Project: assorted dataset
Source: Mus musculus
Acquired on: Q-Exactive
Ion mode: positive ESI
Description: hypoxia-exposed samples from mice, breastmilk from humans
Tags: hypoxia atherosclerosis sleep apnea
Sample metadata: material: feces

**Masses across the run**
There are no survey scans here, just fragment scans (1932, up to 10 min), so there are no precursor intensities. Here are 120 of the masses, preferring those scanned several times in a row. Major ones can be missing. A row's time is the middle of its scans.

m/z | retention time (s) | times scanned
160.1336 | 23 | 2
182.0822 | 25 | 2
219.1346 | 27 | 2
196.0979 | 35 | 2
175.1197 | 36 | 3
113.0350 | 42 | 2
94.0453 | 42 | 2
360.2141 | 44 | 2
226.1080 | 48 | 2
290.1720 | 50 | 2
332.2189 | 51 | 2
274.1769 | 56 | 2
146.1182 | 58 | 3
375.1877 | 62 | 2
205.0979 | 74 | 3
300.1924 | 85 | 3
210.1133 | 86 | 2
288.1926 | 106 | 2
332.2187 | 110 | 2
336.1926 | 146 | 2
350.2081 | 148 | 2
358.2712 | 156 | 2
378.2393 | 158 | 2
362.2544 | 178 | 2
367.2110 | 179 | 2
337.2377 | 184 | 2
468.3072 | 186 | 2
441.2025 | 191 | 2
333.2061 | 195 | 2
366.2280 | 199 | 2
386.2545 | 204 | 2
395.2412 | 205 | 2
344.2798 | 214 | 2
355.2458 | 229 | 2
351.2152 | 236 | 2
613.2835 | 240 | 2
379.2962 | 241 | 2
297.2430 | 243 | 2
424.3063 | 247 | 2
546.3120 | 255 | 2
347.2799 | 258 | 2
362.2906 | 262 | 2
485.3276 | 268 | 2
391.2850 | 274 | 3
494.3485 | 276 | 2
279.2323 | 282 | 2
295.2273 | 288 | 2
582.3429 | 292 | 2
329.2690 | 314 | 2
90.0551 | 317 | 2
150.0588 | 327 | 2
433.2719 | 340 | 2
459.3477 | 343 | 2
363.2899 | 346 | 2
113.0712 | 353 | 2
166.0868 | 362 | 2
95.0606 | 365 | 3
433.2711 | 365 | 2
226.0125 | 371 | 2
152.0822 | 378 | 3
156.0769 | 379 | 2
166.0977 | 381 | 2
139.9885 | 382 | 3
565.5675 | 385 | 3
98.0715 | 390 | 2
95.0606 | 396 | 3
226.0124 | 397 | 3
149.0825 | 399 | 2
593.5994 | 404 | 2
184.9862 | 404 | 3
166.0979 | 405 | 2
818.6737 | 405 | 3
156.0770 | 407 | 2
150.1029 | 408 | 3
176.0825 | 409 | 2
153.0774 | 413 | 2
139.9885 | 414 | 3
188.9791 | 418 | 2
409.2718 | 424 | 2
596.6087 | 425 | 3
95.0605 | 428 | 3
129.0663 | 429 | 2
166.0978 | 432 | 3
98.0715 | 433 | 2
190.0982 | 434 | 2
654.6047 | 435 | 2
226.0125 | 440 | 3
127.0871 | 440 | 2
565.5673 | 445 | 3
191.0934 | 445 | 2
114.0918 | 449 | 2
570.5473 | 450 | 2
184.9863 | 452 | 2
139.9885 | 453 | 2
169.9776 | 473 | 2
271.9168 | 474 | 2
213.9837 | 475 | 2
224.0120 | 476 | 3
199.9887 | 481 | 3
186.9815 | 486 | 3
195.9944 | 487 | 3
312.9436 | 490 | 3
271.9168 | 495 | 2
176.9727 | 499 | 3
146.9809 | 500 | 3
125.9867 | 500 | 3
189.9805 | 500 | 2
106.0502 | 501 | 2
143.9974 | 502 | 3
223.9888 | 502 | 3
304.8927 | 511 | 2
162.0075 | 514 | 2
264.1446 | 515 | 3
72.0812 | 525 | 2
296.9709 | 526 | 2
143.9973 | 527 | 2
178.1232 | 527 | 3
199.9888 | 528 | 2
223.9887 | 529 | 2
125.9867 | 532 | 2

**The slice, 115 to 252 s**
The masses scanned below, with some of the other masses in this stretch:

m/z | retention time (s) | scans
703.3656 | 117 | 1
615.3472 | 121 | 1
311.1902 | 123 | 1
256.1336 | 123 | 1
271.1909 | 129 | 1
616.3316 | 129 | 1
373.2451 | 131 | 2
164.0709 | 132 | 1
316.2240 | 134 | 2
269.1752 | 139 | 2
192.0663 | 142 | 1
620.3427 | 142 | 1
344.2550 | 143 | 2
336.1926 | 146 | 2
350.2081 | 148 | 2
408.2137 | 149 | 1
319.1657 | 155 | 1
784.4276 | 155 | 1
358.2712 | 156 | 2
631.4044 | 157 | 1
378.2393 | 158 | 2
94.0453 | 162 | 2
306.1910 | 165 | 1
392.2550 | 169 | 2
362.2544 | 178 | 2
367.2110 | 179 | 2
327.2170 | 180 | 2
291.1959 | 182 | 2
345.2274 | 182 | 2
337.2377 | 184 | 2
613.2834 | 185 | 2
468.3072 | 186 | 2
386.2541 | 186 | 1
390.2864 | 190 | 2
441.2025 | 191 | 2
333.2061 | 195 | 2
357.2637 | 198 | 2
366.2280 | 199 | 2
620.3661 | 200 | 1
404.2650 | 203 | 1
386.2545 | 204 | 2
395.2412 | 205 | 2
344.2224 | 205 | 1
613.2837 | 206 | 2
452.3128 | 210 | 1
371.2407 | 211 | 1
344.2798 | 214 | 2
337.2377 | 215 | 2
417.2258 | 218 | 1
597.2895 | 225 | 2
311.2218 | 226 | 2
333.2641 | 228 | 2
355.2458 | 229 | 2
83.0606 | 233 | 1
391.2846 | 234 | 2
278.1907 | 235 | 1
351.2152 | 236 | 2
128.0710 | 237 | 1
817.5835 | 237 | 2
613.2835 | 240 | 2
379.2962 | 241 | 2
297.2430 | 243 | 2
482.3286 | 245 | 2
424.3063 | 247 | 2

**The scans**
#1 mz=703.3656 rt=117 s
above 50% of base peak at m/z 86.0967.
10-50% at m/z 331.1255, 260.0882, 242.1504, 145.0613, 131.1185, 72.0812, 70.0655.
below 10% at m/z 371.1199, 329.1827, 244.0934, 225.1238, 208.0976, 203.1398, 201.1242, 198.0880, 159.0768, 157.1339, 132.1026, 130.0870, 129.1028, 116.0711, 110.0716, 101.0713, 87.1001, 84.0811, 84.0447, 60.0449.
Likely formula C29H50N8O12 ([M+H]+, ion C29H51N8O12+). Confidence 0.91.
Annotated peaks:
  m/z 260.0882 C9H14N3O6+
  m/z 242.1504 C11H20N3O3+
  m/z 225.1238 C11H17N2O3+
  m/z 208.0976 C11H14NO3+
  m/z 203.1398 C9H19N2O3+
  m/z 201.1242 C9H17N2O3+
  m/z 198.0880 C8H12N3O3+
  m/z 157.1339 C8H17N2O+
  m/z 145.0613 C5H9N2O3+
  m/z 132.1026 C6H14NO2+
  m/z 131.1185 C6H15N2O+
  m/z 130.0870 C6H12NO2+
  m/z 129.1028 C6H13N2O+
  m/z 116.0711 C5H10NO2+
  m/z 110.0716 C5H8N3+
  m/z 101.0713 C4H9N2O+
  m/z 86.0967 C5H12N+
  m/z 84.0811 C5H10N+
  m/z 84.0447 C4H6NO+
  m/z 72.0812 C4H10N+
  m/z 70.0655 C4H8N+
  m/z 60.0449 C2H6NO+

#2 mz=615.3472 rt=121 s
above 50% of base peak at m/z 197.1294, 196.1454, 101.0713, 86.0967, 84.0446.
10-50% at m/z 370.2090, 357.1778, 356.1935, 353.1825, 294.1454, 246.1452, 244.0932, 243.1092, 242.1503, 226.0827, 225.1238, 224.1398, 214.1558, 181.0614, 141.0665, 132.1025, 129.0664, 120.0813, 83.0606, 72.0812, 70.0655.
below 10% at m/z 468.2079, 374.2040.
Likely formula C26H46N8O9 ([M+H]+, ion C26H47N8O9+). Confidence 0.99.
Annotated peaks:
  m/z 374.2040 C15H28N5O6+
  m/z 357.1778 C15H25N4O6+
  m/z 294.1454 C14H20N3O4+
  m/z 246.1452 C10H20N3O4+
  m/z 244.0932 C9H14N3O5+
  m/z 242.1503 C11H20N3O3+
  m/z 226.0827 C9H12N3O4+
  m/z 225.1238 C11H17N2O3+
  m/z 224.1398 C11H18N3O2+
  m/z 214.1558 C10H20N3O2+
  m/z 197.1294 C10H17N2O2+
  m/z 196.1454 C10H18N3O+
  m/z 181.0614 C8H9N2O3+
  m/z 141.0665 C6H9N2O2+
  m/z 132.1025 C6H14NO2+
  m/z 129.0664 C5H9N2O2+
  m/z 120.0813 C8H10N+
  m/z 101.0713 C4H9N2O+
  m/z 86.0967 C5H12N+
  m/z 84.0446 C4H6NO+
  m/z 83.0606 C4H7N2+
  m/z 72.0812 C4H10N+
  m/z 70.0655 C4H8N+

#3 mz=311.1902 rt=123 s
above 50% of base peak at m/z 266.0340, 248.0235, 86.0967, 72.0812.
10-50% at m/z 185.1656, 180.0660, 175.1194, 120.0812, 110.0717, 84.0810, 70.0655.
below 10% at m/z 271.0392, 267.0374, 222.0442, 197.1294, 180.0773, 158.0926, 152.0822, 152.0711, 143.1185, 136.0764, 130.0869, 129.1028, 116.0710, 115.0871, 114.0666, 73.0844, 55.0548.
Small ions: 152.0822 C7H10N3O+, 143.1185 C7H15N2O+, 136.0764 C8H10NO+, 129.1028 C6H13N2O+, 120.0812 C8H10N+, 115.0871 C5H11N2O+, 114.0666 C4H8N3O+, 110.0717 C5H8N3+, 86.0967 C5H12N+, 84.0810 C5H10N+, 72.0812 C4H10N+, 70.0655 C4H8N+, 55.0548 C4H7+.

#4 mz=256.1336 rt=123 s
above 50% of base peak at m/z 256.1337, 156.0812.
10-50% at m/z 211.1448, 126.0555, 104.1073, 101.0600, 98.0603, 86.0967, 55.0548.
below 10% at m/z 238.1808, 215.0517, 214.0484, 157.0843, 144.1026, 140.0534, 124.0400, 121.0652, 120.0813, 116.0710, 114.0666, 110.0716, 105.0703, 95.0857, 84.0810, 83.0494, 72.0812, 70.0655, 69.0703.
Likely formula C16H18NO2 ([M]+, ion C16H18NO2+). Confidence 0.89.
Possible structures for C16H18NO2 [M]+ (probability):
  O=C(O)CCCC[n+]1ccc(-c2ccccc2)cc1 (in silico) 0.20
  not listed 0.80
Annotated peaks:
  m/z 256.1337 C16H18NO2+ precursor
  m/z 156.0812 C11H10N+
  m/z 126.0555 C6H8NO2+
  m/z 124.0400 C6H6NO2+
  m/z 121.0652 C8H9O+
  m/z 120.0813 C8H10N+
  m/z 116.0710 C5H10NO2+
  m/z 101.0600 C5H9O2+
  m/z 98.0603 C5H8NO+
  m/z 95.0857 C7H11+
  m/z 86.0967 C5H12N+
  m/z 84.0810 C5H10N+
  m/z 83.0494 C5H7O+
  m/z 72.0812 C4H10N+
  m/z 70.0655 C4H8N+
  m/z 69.0703 C5H9+
  m/z 55.0548 C4H7+

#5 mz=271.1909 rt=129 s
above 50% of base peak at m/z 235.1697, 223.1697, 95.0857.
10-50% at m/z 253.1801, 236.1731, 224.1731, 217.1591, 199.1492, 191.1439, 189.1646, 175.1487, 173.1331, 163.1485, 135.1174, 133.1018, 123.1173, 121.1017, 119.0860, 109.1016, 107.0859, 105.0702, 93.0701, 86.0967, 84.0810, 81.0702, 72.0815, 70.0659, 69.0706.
Ion C15H27O4+; neutral C15H26O4, RDBE 3; structure open.
Annotated peaks:
  m/z 253.1801 C15H25O3+
  m/z 235.1697 C15H23O2+
  m/z 223.1697 C14H23O2+
  m/z 217.1591 C15H21O+
  m/z 199.1492 C15H19+
  m/z 191.1439 C13H19O+
  m/z 189.1646 C14H21+
  m/z 175.1487 C13H19+
  m/z 173.1331 C13H17+
  m/z 163.1485 C12H19+
  m/z 135.1174 C10H15+
  m/z 133.1018 C10H13+
  m/z 123.1173 C9H15+
  m/z 119.0860 C9H11+
  m/z 109.1016 C8H13+
  m/z 107.0859 C8H11+
  m/z 105.0702 C8H9+
  m/z 95.0857 C7H11+
  m/z 93.0701 C7H9+
  m/z 81.0702 C6H9+
  m/z 69.0706 C5H9+

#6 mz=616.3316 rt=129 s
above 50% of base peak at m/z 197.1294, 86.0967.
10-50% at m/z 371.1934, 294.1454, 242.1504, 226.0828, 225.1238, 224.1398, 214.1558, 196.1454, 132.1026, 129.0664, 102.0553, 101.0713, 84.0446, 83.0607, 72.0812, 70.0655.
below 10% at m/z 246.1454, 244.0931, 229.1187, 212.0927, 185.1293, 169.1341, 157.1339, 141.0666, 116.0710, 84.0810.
Likely formula C26H45N7O10 ([M+H]+, ion C26H46N7O10+). Confidence 0.98.
Annotated peaks:
  m/z 294.1454 C14H20N3O4+
  m/z 246.1454 C10H20N3O4+
  m/z 244.0931 C9H14N3O5+
  m/z 242.1504 C11H20N3O3+
  m/z 229.1187 C10H17N2O4+
  m/z 226.0828 C9H12N3O4+
  m/z 225.1238 C11H17N2O3+
  m/z 224.1398 C11H18N3O2+
  m/z 214.1558 C10H20N3O2+
  m/z 212.0927 C10H14NO4+
  m/z 197.1294 C10H17N2O2+
  m/z 196.1454 C10H18N3O+
  m/z 185.1293 C9H17N2O2+
  m/z 169.1341 C9H17N2O+
  m/z 157.1339 C8H17N2O+
  m/z 141.0666 C6H9N2O2+
  m/z 132.1026 C6H14NO2+
  m/z 129.0664 C5H9N2O2+
  m/z 116.0710 C5H10NO2+
  m/z 102.0553 C4H8NO2+
  m/z 101.0713 C4H9N2O+
  m/z 86.0967 C5H12N+
  m/z 84.0810 C5H10N+
  m/z 84.0446 C4H6NO+
  m/z 83.0607 C4H7N2+
  m/z 72.0812 C4H10N+
  m/z 70.0655 C4H8N+

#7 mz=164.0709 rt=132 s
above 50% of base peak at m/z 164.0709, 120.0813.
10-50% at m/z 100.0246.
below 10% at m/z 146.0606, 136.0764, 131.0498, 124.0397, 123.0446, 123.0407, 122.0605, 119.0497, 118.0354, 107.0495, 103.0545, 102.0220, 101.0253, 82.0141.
Composition C9H10NO2+; not identified further. Confidence 0.99.
Possible structures (probability):
  Tyrosine, NC(Cc1ccc(O)cc1)C(=O)O as [M+H-H2O]+ 0.07
  7-Hydroxy-3,4-dihydrocarbostyril, O=C1CCc2ccc(O)cc2N1 as [M+H]+ 0.04
  not listed 0.89
Annotated peaks:
  m/z 164.0709 C9H10NO2+ precursor
  m/z 123.0446 C7H7O2+
  m/z 122.0605 C7H8NO+
  m/z 120.0813 C8H10N+

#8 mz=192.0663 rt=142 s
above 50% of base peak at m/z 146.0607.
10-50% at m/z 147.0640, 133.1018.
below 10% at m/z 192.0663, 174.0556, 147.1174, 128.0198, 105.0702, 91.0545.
Tentatively 5-hydroxyindole-3-acetic acid, O=C(O)Cc1c[nH]c2ccc(O)cc12 (C10H9NO3, [M+H]+). Confidence 0.56. Class: Indoles and derivatives.
Possible structures for C10H9NO3 [M+H]+ (probability):
  5-hydroxyindole-3-acetic acid, O=C(O)Cc1c[nH]c2ccc(O)cc12 0.56
  (2-oxo-2,3-dihydro-1H-indol-3-yl)acetic acid, O=C(O)CC1C(O)=Nc2ccccc21 0.07
  not listed 0.37
Annotated peaks:
  m/z 192.0663 C10H10NO3+ precursor
  m/z 174.0556 C10H8NO2+
  m/z 146.0607 C9H8NO+

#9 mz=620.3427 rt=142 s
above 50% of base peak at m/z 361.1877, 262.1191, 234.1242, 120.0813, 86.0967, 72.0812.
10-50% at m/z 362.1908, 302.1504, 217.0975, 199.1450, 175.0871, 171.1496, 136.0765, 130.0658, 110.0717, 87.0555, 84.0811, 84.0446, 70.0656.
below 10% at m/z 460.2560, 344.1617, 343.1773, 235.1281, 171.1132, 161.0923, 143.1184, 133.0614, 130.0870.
Small ions: 171.1496 C9H19N2O+, 171.1132 C8H15N2O2+, 161.0923 C6H13N2O3+, 143.1184 C7H15N2O+, 136.0765 C8H10NO+, 130.0870 C6H12NO2+, 130.0658 C9H8N+, 120.0813 C8H10N+, 110.0717 C5H8N3+, 87.0555 C3H7N2O+, 86.0967 C5H12N+, 84.0811 C5H10N+, 84.0446 C4H6NO+, 72.0812 C4H10N+, 70.0656 C4H8N+.

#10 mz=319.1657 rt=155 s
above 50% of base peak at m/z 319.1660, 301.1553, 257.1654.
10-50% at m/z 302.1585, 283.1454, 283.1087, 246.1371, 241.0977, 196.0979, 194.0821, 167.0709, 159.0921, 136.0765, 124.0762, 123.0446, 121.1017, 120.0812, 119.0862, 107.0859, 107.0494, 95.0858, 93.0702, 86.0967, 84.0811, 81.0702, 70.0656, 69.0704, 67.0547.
Likely formula C17H22N2O4 ([M+H]+, ion C17H23N2O4+). A better scan would help confirm this. Confidence 0.85.
Annotated peaks:
  m/z 319.1660 C17H23N2O4+ precursor
  m/z 301.1553 C17H21N2O3+
  m/z 283.1454 C17H19N2O2+
  m/z 257.1654 C16H21N2O+
  m/z 246.1371 C14H18N2O2+•
  m/z 241.0977 C14H13N2O2+
  m/z 196.0979 C10H14NO3+
  m/z 194.0821 C10H12NO3+
  m/z 167.0709 C9H11O3+
  m/z 159.0921 C10H11N2+
  m/z 136.0765 C8H10NO+
  m/z 124.0762 C7H10NO+
  m/z 123.0446 C7H7O2+
  m/z 120.0812 C8H10N+
  m/z 119.0862 C9H11+
  m/z 107.0859 C8H11+
  m/z 107.0494 C7H7O+
  m/z 95.0858 C7H11+
  m/z 93.0702 C7H9+
  m/z 86.0967 C5H12N+
  m/z 84.0811 C5H10N+
  m/z 81.0702 C6H9+
  m/z 70.0656 C4H8N+
  m/z 69.0704 C5H9+
  m/z 67.0547 C5H7+

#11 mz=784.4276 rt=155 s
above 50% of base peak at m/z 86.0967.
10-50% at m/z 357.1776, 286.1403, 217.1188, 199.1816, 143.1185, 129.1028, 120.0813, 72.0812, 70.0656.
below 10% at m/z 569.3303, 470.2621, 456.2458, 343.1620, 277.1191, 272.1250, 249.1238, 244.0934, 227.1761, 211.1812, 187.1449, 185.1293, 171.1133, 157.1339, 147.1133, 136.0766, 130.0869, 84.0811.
Likely formula C39H57N7O10 ([M+H]+, ion C39H58N7O10+). Confidence 0.82. Class: Carboxylic acids and derivatives. A better scan would help confirm this.
Annotated peaks:
  m/z 470.2621 C21H36N5O7+
  m/z 456.2458 C20H34N5O7+
  m/z 286.1403 C12H20N3O5+
  m/z 277.1191 C14H17N2O4+
  m/z 272.1250 C11H18N3O5+
  m/z 249.1238 C13H17N2O3+
  m/z 244.0934 C9H14N3O5+
  m/z 227.1761 C12H23N2O2+
  m/z 217.1188 C9H17N2O4+
  m/z 211.1812 C12H23N2O+
  m/z 199.1816 C11H23N2O+
  m/z 187.1449 C9H19N2O2+
  m/z 185.1293 C9H17N2O2+
  m/z 171.1133 C8H15N2O2+
  m/z 157.1339 C8H17N2O+
  m/z 147.1133 C6H15N2O2+
  m/z 143.1185 C7H15N2O+
  m/z 136.0766 C8H10NO+
  m/z 130.0869 C6H12NO2+
  m/z 129.1028 C6H13N2O+
  m/z 120.0813 C8H10N+
  m/z 86.0967 C5H12N+
  m/z 84.0811 C5H10N+
  m/z 72.0812 C4H10N+
  m/z 70.0656 C4H8N+

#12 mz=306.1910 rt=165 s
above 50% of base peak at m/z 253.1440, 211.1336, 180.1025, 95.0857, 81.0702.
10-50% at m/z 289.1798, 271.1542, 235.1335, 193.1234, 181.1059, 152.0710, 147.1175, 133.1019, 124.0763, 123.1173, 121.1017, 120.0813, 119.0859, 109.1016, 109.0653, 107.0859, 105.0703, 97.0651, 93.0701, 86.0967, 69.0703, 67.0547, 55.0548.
Tentative composition C14H28NO6+. This ion alone may not settle the call. Confidence 0.60.
Annotated peaks:
  m/z 271.1542 C14H23O5+
  m/z 253.1440 C14H21O4+
  m/z 235.1335 C14H19O3+
  m/z 211.1336 C12H19O3+
  m/z 193.1234 C12H17O2+
  m/z 152.0710 C8H10NO2+
  m/z 147.1175 C11H15+
  m/z 133.1019 C10H13+
  m/z 124.0763 C7H10NO+
  m/z 123.1173 C9H15+
  m/z 120.0813 C8H10N+
  m/z 119.0859 C9H11+
  m/z 109.1016 C8H13+
  m/z 109.0653 C7H9O+
  m/z 107.0859 C8H11+
  m/z 105.0703 C8H9+
  m/z 97.0651 C6H9O+
  m/z 95.0857 C7H11+
  m/z 93.0701 C7H9+
  m/z 86.0967 C5H12N+
  m/z 81.0702 C6H9+
  m/z 69.0703 C5H9+
  m/z 67.0547 C5H7+
  m/z 55.0548 C4H7+

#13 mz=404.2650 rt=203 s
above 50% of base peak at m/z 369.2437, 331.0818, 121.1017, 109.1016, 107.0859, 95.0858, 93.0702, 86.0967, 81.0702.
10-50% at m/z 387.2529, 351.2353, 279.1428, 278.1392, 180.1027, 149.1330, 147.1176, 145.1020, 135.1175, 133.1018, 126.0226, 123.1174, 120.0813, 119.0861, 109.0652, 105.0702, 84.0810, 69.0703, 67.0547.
Composition C20H38NO7+; not identified further. Confidence 0.99.
Annotated peaks:
  m/z 180.1027 C10H14NO2+
  m/z 149.1330 C11H17+
  m/z 147.1176 C11H15+
  m/z 145.1020 C11H13+
  m/z 135.1175 C10H15+
  m/z 133.1018 C10H13+
  m/z 123.1174 C9H15+
  m/z 119.0861 C9H11+
  m/z 109.1016 C8H13+
  m/z 109.0652 C7H9O+
  m/z 107.0859 C8H11+
  m/z 105.0702 C8H9+
  m/z 95.0858 C7H11+
  m/z 93.0702 C7H9+
  m/z 81.0702 C6H9+
  m/z 69.0703 C5H9+
  m/z 67.0547 C5H7+

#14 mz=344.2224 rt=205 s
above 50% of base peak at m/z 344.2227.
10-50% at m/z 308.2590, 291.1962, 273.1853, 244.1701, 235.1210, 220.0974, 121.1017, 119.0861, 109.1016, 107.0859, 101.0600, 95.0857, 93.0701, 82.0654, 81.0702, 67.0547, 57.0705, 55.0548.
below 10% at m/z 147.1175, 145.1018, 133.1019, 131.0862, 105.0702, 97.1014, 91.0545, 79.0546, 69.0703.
Small ions: 147.1175 C11H15+, 145.1018 C11H13+, 133.1019 C10H13+, 131.0862 C10H11+, 119.0861 C9H11+, 109.1016 C8H13+, 107.0859 C8H11+, 105.0702 C8H9+, 101.0600 C5H9O2+, 97.1014 C7H13+, 95.0857 C7H11+, 93.0701 C7H9+, 91.0545 C7H7+, 82.0654 C5H8N+, 81.0702 C6H9+, 79.0546 C6H7+, 69.0703 C5H9+, 67.0547 C5H7+, 57.0705 C4H9+, 55.0548 C4H7+.

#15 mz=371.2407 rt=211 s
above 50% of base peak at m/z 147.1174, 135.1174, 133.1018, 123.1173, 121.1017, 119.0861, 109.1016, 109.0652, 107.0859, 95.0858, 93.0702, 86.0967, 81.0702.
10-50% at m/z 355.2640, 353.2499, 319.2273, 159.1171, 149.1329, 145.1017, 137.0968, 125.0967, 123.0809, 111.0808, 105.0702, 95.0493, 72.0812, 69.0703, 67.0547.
Small ions: 159.1171 C12H15+, 149.1329 C11H17+, 147.1174 C11H15+, 145.1017 C11H13+, 137.0968 C9H13O+, 135.1174 C10H15+, 133.1018 C10H13+, 125.0967 C8H13O+, 123.1173 C9H15+, 123.0809 C8H11O+, 119.0861 C9H11+, 111.0808 C7H11O+, 109.1016 C8H13+, 109.0652 C7H9O+, 107.0859 C8H11+, 105.0702 C8H9+, 95.0858 C7H11+, 95.0493 C6H7O+, 93.0702 C7H9+, 86.0967 C5H12N+, 81.0702 C6H9+, 72.0812 C4H10N+, 69.0703 C5H9+, 67.0547 C5H7+.

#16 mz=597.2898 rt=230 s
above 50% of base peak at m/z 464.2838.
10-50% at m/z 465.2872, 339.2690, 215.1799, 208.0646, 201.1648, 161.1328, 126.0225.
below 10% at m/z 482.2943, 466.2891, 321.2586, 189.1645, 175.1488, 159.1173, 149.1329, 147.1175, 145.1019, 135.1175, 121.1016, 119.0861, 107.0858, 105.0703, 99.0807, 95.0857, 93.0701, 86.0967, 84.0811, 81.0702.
Taurochenodeoxycholic acid 3-sulfate, CC(CCC(=O)NCCS(=O)(=O)O)C1CCC2C3C(O)CC4CC(OS(=O)(=O)O)CCC4(C)C3CCC12C or a close isomer (C26H45NO9S2, [M+NH4]+). Confidence 0.91. Class: Steroids and steroid derivatives.
Possible structures for C26H45NO9S2 [M+NH4]+ (probability):
  Taurochenodeoxycholic acid 3-sulfate, CC(CCC(=O)NCCS(=O)(=O)O)C1CCC2C3C(O)CC4CC(OS(=O)(=O)O)CCC4(C)C3CCC12C 0.38
  Taurochenodeoxycholic acid 7-sulfate, CC(CCC(=O)NCCS(=O)(=O)O)C1CCC2C3C(OS(=O)(=O)O)CC4CC(O)CCC4(C)C3CCC12C 0.12
  taurodeoxycholic acid 3-sulfate, CC(CCC(=O)NCCS(=O)(=O)O)C1CCC2C3CCC4CC(OS(=O)(=O)O)CCC4(C)C3CC(O)C12C 0.09
  not listed 0.41
Annotated peaks:
  m/z 339.2690 C24H35O+
  m/z 215.1799 C16H23+
  m/z 208.0646 C7H14NO4S+
  m/z 201.1648 C15H21+
  m/z 189.1645 C14H21+
  m/z 175.1488 C13H19+
  m/z 161.1328 C12H17+
  m/z 159.1173 C12H15+
  m/z 149.1329 C11H17+
  m/z 147.1175 C11H15+
  m/z 145.1019 C11H13+
  m/z 135.1175 C10H15+
  m/z 126.0225 C2H8NO3S+
  m/z 119.0861 C9H11+
  m/z 107.0858 C8H11+
  m/z 105.0703 C8H9+
  m/z 99.0807 C6H11O+
  m/z 95.0857 C7H11+
  m/z 86.0967 C5H12N+
  m/z 84.0811 C5H10N+
  m/z 81.0702 C6H9+

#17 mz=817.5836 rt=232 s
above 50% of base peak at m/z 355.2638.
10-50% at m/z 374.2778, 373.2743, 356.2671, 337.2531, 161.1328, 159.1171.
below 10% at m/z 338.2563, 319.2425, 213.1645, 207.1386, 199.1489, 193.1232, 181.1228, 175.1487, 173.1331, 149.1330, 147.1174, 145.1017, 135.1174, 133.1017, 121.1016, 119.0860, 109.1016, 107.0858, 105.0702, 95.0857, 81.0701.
Composition C48H81O10+; not identified further. Confidence 1.00. Class: Steroids and steroid derivatives.
Annotated peaks:
  m/z 373.2743 C24H37O3+
  m/z 355.2638 C24H35O2+
  m/z 337.2531 C24H33O+
  m/z 319.2425 C24H31+
  m/z 213.1645 C16H21+
  m/z 207.1386 C13H19O2+
  m/z 199.1489 C15H19+
  m/z 173.1331 C13H17+
  m/z 161.1328 C12H17+
  m/z 159.1171 C12H15+
  m/z 149.1330 C11H17+
  m/z 147.1174 C11H15+
  m/z 145.1017 C11H13+
  m/z 135.1174 C10H15+
  m/z 133.1017 C10H13+
  m/z 109.1016 C8H13+
  m/z 105.0702 C8H9+
  m/z 95.0857 C7H11+
  m/z 81.0701 C6H9+

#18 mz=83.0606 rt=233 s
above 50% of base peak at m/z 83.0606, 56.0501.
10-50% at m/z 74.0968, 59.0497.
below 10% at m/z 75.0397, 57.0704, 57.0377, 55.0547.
Likely formula C4H6N2 ([M+H]+, ion C4H7N2+). Confidence 0.93.
Possible structures for C4H6N2 [M+H]+ (probability):
  Fomepizole, Cc1cn[nH]c1 0.29
  4-methylimidazole, Cc1cnc[nH]1 0.06
  not listed 0.65
Annotated peaks:
  m/z 83.0606 C4H7N2+ precursor
  m/z 56.0501 C3H6N+

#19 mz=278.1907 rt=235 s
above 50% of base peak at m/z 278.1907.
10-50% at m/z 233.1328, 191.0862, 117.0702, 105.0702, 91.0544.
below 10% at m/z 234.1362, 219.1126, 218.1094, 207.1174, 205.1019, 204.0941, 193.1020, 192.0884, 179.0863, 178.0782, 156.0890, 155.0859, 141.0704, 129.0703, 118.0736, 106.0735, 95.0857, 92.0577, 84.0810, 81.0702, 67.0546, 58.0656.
Putatively Amitriptyline (C20H23N, [M+H]+): CN(C)CCC=C1c2ccccc2CCc2ccccc21.
Annotated peaks:
  m/z 278.1907 C20H24N+ precursor
  m/z 233.1328 C18H17+
  m/z 218.1094 C17H14+•
  m/z 207.1174 C16H15+
  m/z 205.1019 C16H13+
  m/z 193.1020 C15H13+
  m/z 191.0862 C15H11+
  m/z 179.0863 C14H11+
  m/z 155.0859 C12H11+
  m/z 141.0704 C11H9+
  m/z 129.0703 C10H9+
  m/z 117.0702 C9H9+
  m/z 105.0702 C8H9+
  m/z 91.0544 C7H7+ benzyl/tropylium
  m/z 84.0810 C5H10N+
  m/z 58.0656 C3H8N+ dimethyliminium

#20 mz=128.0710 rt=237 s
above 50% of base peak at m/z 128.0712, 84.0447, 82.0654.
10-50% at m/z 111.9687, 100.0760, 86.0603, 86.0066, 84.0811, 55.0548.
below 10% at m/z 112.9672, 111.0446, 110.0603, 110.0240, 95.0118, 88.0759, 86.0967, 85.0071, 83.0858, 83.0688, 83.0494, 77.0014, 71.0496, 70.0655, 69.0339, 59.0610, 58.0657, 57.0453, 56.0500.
Composition C6H10NO2+; not identified further. Confidence 1.00. Class: Carboxylic acids and derivatives.
Possible structures for C6H11NO3 [M+H-H2O]+ (probability):
  Allysine, NC(CCCC=O)C(=O)O 0.07
  5-oxo-norleucine, CC(=O)CCC(N)C(=O)O 0.04
  4-amino-5-oxohexanoic acid, CC(=O)C(N)CCC(=O)O 0.04
  not listed 0.85
Annotated peaks:
  m/z 128.0712 C6H10NO2+ precursor
  m/z 110.0603 C6H8NO+
  m/z 100.0760 C5H10NO+
  m/z 86.0603 C4H8NO+
  m/z 84.0811 C5H10N+
  m/z 84.0447 C4H6NO+
  m/z 82.0654 C5H8N+
  m/z 55.0548 C4H7+

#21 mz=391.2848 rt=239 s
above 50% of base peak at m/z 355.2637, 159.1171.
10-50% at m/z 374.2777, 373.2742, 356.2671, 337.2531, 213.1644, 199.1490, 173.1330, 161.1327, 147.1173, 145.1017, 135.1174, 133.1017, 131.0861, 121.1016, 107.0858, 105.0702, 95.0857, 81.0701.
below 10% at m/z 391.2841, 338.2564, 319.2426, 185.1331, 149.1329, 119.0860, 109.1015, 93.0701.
Composition C24H39O4+; not identified further. Confidence 1.00. Class: Steroids and steroid derivatives.
Annotated peaks:
  m/z 391.2841 C24H39O4+ precursor
  m/z 373.2742 C24H37O3+
  m/z 355.2637 C24H35O2+
  m/z 337.2531 C24H33O+
  m/z 319.2426 C24H31+
  m/z 213.1644 C16H21+
  m/z 199.1490 C15H19+
  m/z 185.1331 C14H17+
  m/z 173.1330 C13H17+
  m/z 161.1327 C12H17+
  m/z 159.1171 C12H15+
  m/z 149.1329 C11H17+
  m/z 147.1173 C11H15+
  m/z 145.1017 C11H13+
  m/z 135.1174 C10H15+
  m/z 133.1017 C10H13+
  m/z 131.0861 C10H11+
  m/z 119.0860 C9H11+
  m/z 109.1015 C8H13+
  m/z 107.0858 C8H11+
  m/z 105.0702 C8H9+
  m/z 95.0857 C7H11+
  m/z 93.0701 C7H9+
  m/z 81.0701 C6H9+

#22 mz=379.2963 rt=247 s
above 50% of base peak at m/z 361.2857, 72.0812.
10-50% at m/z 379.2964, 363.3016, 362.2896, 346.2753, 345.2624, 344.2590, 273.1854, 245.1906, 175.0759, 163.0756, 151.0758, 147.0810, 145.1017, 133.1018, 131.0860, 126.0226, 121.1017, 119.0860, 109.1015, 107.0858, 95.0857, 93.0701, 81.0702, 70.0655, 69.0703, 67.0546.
Tentative composition C22H39N2O3+. Confidence 0.89.
Annotated peaks:
  m/z 379.2964 C22H39N2O3+ precursor
  m/z 361.2857 C22H37N2O2+
  m/z 344.2590 C22H34NO2+
  m/z 245.1906 C17H25O+
  m/z 175.0759 C11H11O2+
  m/z 163.0756 C10H11O2+
  m/z 151.0758 C9H11O2+
  m/z 147.0810 C10H11O+
  m/z 145.1017 C11H13+
  m/z 133.1018 C10H13+
  m/z 131.0860 C10H11+
  m/z 119.0860 C9H11+
  m/z 109.1015 C8H13+
  m/z 107.0858 C8H11+
  m/z 95.0857 C7H11+
  m/z 93.0701 C7H9+
  m/z 81.0702 C6H9+
  m/z 72.0812 C4H10N+
  m/z 70.0655 C4H8N+
  m/z 69.0703 C5H9+
  m/z 67.0546 C5H7+

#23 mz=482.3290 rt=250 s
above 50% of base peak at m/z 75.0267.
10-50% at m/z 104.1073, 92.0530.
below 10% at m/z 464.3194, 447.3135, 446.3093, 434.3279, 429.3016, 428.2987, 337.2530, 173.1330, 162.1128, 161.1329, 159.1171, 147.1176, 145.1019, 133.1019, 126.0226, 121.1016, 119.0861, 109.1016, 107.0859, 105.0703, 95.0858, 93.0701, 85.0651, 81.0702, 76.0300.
Likely formula C27H47NO4S ([M+H]+, ion C27H48NO4S+). Confidence 0.93. Class: Steroids and steroid derivatives.
Possible structures for C27H47NO4S [M+H]+ (probability):
  CSCCNC(=O)CCC(C)C1CCC2C3C(O)CC4CC(O)CCC4(C)C3CC(O)C12C 0.45
  CSCCNC(=O)CCC(C)C1CCC2C3C(O)C(O)C4CC(O)CCC4(C)C3CCC12C 0.14
  CSCCNC(=O)CCC(C)C1C(O)CC2C3C(O)CC4CC(O)CCC4(C)C3CCC21C (in silico) 0.03
  not listed 0.38
Annotated peaks:
  m/z 464.3194 C27H46NO3S+
  m/z 446.3093 C27H44NO2S+
  m/z 337.2530 C24H33O+
  m/z 162.1128 C7H16NO3+
  m/z 161.1329 C12H17+
  m/z 159.1171 C12H15+
  m/z 147.1176 C11H15+
  m/z 145.1019 C11H13+
  m/z 133.1019 C10H13+
  m/z 126.0226 C2H8NO3S+
  m/z 109.1016 C8H13+
  m/z 107.0859 C8H11+
  m/z 104.1073 C5H14NO+
  m/z 95.0858 C7H11+
  m/z 93.0701 C7H9+
  m/z 92.0530 C3H10NS+
  m/z 81.0702 C6H9+
  m/z 75.0267 C3H7S+

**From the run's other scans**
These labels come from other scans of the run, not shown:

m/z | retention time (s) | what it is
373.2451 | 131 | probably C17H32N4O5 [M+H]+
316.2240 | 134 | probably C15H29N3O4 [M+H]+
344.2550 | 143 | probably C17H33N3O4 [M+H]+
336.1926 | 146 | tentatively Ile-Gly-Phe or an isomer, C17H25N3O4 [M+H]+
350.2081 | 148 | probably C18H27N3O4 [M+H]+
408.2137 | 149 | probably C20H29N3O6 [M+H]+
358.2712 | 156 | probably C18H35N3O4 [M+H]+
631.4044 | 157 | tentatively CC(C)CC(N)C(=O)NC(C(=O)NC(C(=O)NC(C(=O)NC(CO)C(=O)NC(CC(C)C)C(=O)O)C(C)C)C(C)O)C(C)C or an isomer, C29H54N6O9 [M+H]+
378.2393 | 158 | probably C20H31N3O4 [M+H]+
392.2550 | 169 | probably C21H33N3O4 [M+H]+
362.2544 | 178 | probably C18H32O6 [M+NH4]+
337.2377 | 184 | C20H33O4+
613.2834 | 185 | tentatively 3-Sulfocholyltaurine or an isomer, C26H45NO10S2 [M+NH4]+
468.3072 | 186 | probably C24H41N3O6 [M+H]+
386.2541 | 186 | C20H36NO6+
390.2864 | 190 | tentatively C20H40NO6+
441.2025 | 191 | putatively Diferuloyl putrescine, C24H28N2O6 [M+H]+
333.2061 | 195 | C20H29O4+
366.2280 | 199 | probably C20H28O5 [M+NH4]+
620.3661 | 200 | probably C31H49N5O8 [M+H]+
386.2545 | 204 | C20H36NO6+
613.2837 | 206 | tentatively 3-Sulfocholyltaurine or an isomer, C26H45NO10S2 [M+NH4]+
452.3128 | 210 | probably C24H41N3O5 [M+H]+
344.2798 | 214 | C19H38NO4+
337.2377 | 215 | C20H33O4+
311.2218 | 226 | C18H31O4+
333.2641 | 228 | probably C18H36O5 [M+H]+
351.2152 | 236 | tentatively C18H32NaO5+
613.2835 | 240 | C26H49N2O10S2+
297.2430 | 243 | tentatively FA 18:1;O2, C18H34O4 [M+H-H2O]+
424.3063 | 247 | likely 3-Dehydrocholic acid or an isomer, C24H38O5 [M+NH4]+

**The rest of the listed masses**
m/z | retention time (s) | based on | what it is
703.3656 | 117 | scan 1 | probably C29H50N8O12 [M+H]+
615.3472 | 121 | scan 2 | probably C26H46N8O9 [M+H]+
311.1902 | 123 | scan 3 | no label
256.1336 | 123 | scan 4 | probably C16H18NO2 [M]+
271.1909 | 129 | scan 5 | C15H27O4+
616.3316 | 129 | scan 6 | probably C26H45N7O10 [M+H]+
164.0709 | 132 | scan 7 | C9H10NO2+
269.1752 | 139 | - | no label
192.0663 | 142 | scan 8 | tentatively 5-hydroxyindole-3-acetic acid, C10H9NO3 [M+H]+
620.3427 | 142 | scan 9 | no label
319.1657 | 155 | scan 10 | probably C17H22N2O4 [M+H]+
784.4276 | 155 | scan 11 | probably C39H57N7O10 [M+H]+
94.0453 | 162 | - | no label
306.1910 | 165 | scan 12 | tentatively C14H28NO6+
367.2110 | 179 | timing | probably [M+Na]+ of the molecule that gives 362.2544 (C18H32O6)
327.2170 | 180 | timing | probably [M+H-H2O]+ of the molecule that gives 362.2544 (C18H32O6)
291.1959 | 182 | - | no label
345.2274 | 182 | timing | probably [M+H]+ of the molecule that gives 362.2544 (C18H32O6)
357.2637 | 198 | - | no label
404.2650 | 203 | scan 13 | C20H38NO7+
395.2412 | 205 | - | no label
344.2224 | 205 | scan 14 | no label
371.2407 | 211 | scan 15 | no label
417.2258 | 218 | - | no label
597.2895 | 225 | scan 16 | Taurochenodeoxycholic acid 3-sulfate or an isomer, C26H45NO9S2 [M+NH4]+
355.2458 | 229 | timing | probably [M+Na]+ of the molecule that gives 333.2641 (C18H36O5)
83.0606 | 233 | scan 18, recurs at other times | probably C4H6N2 [M+H]+ (perhaps background, or a peak's tail)
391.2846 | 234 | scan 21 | C24H39O4+
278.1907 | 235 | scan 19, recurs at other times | putatively Amitriptyline, C20H23N [M+H]+ (perhaps background, or a peak's tail)
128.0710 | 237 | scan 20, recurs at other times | C6H10NO2+ (perhaps background, or a peak's tail)
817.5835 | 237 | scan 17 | C48H81O10+
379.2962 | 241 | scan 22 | tentatively C22H39N2O3+
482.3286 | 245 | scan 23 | probably C27H47NO4S [M+H]+

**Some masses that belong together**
- At 178 s, 4 masses probably come from one molecule, C18H32O6: 362.2544 [M+NH4]+, 345.2274 [M+H]+, 367.2110 [M+Na]+ and 327.2170 [M+H-H2O]+.
- At 228 s, 2 masses probably come from one molecule, C18H36O5: 333.2641 [M+H]+ and 355.2458 [M+Na]+.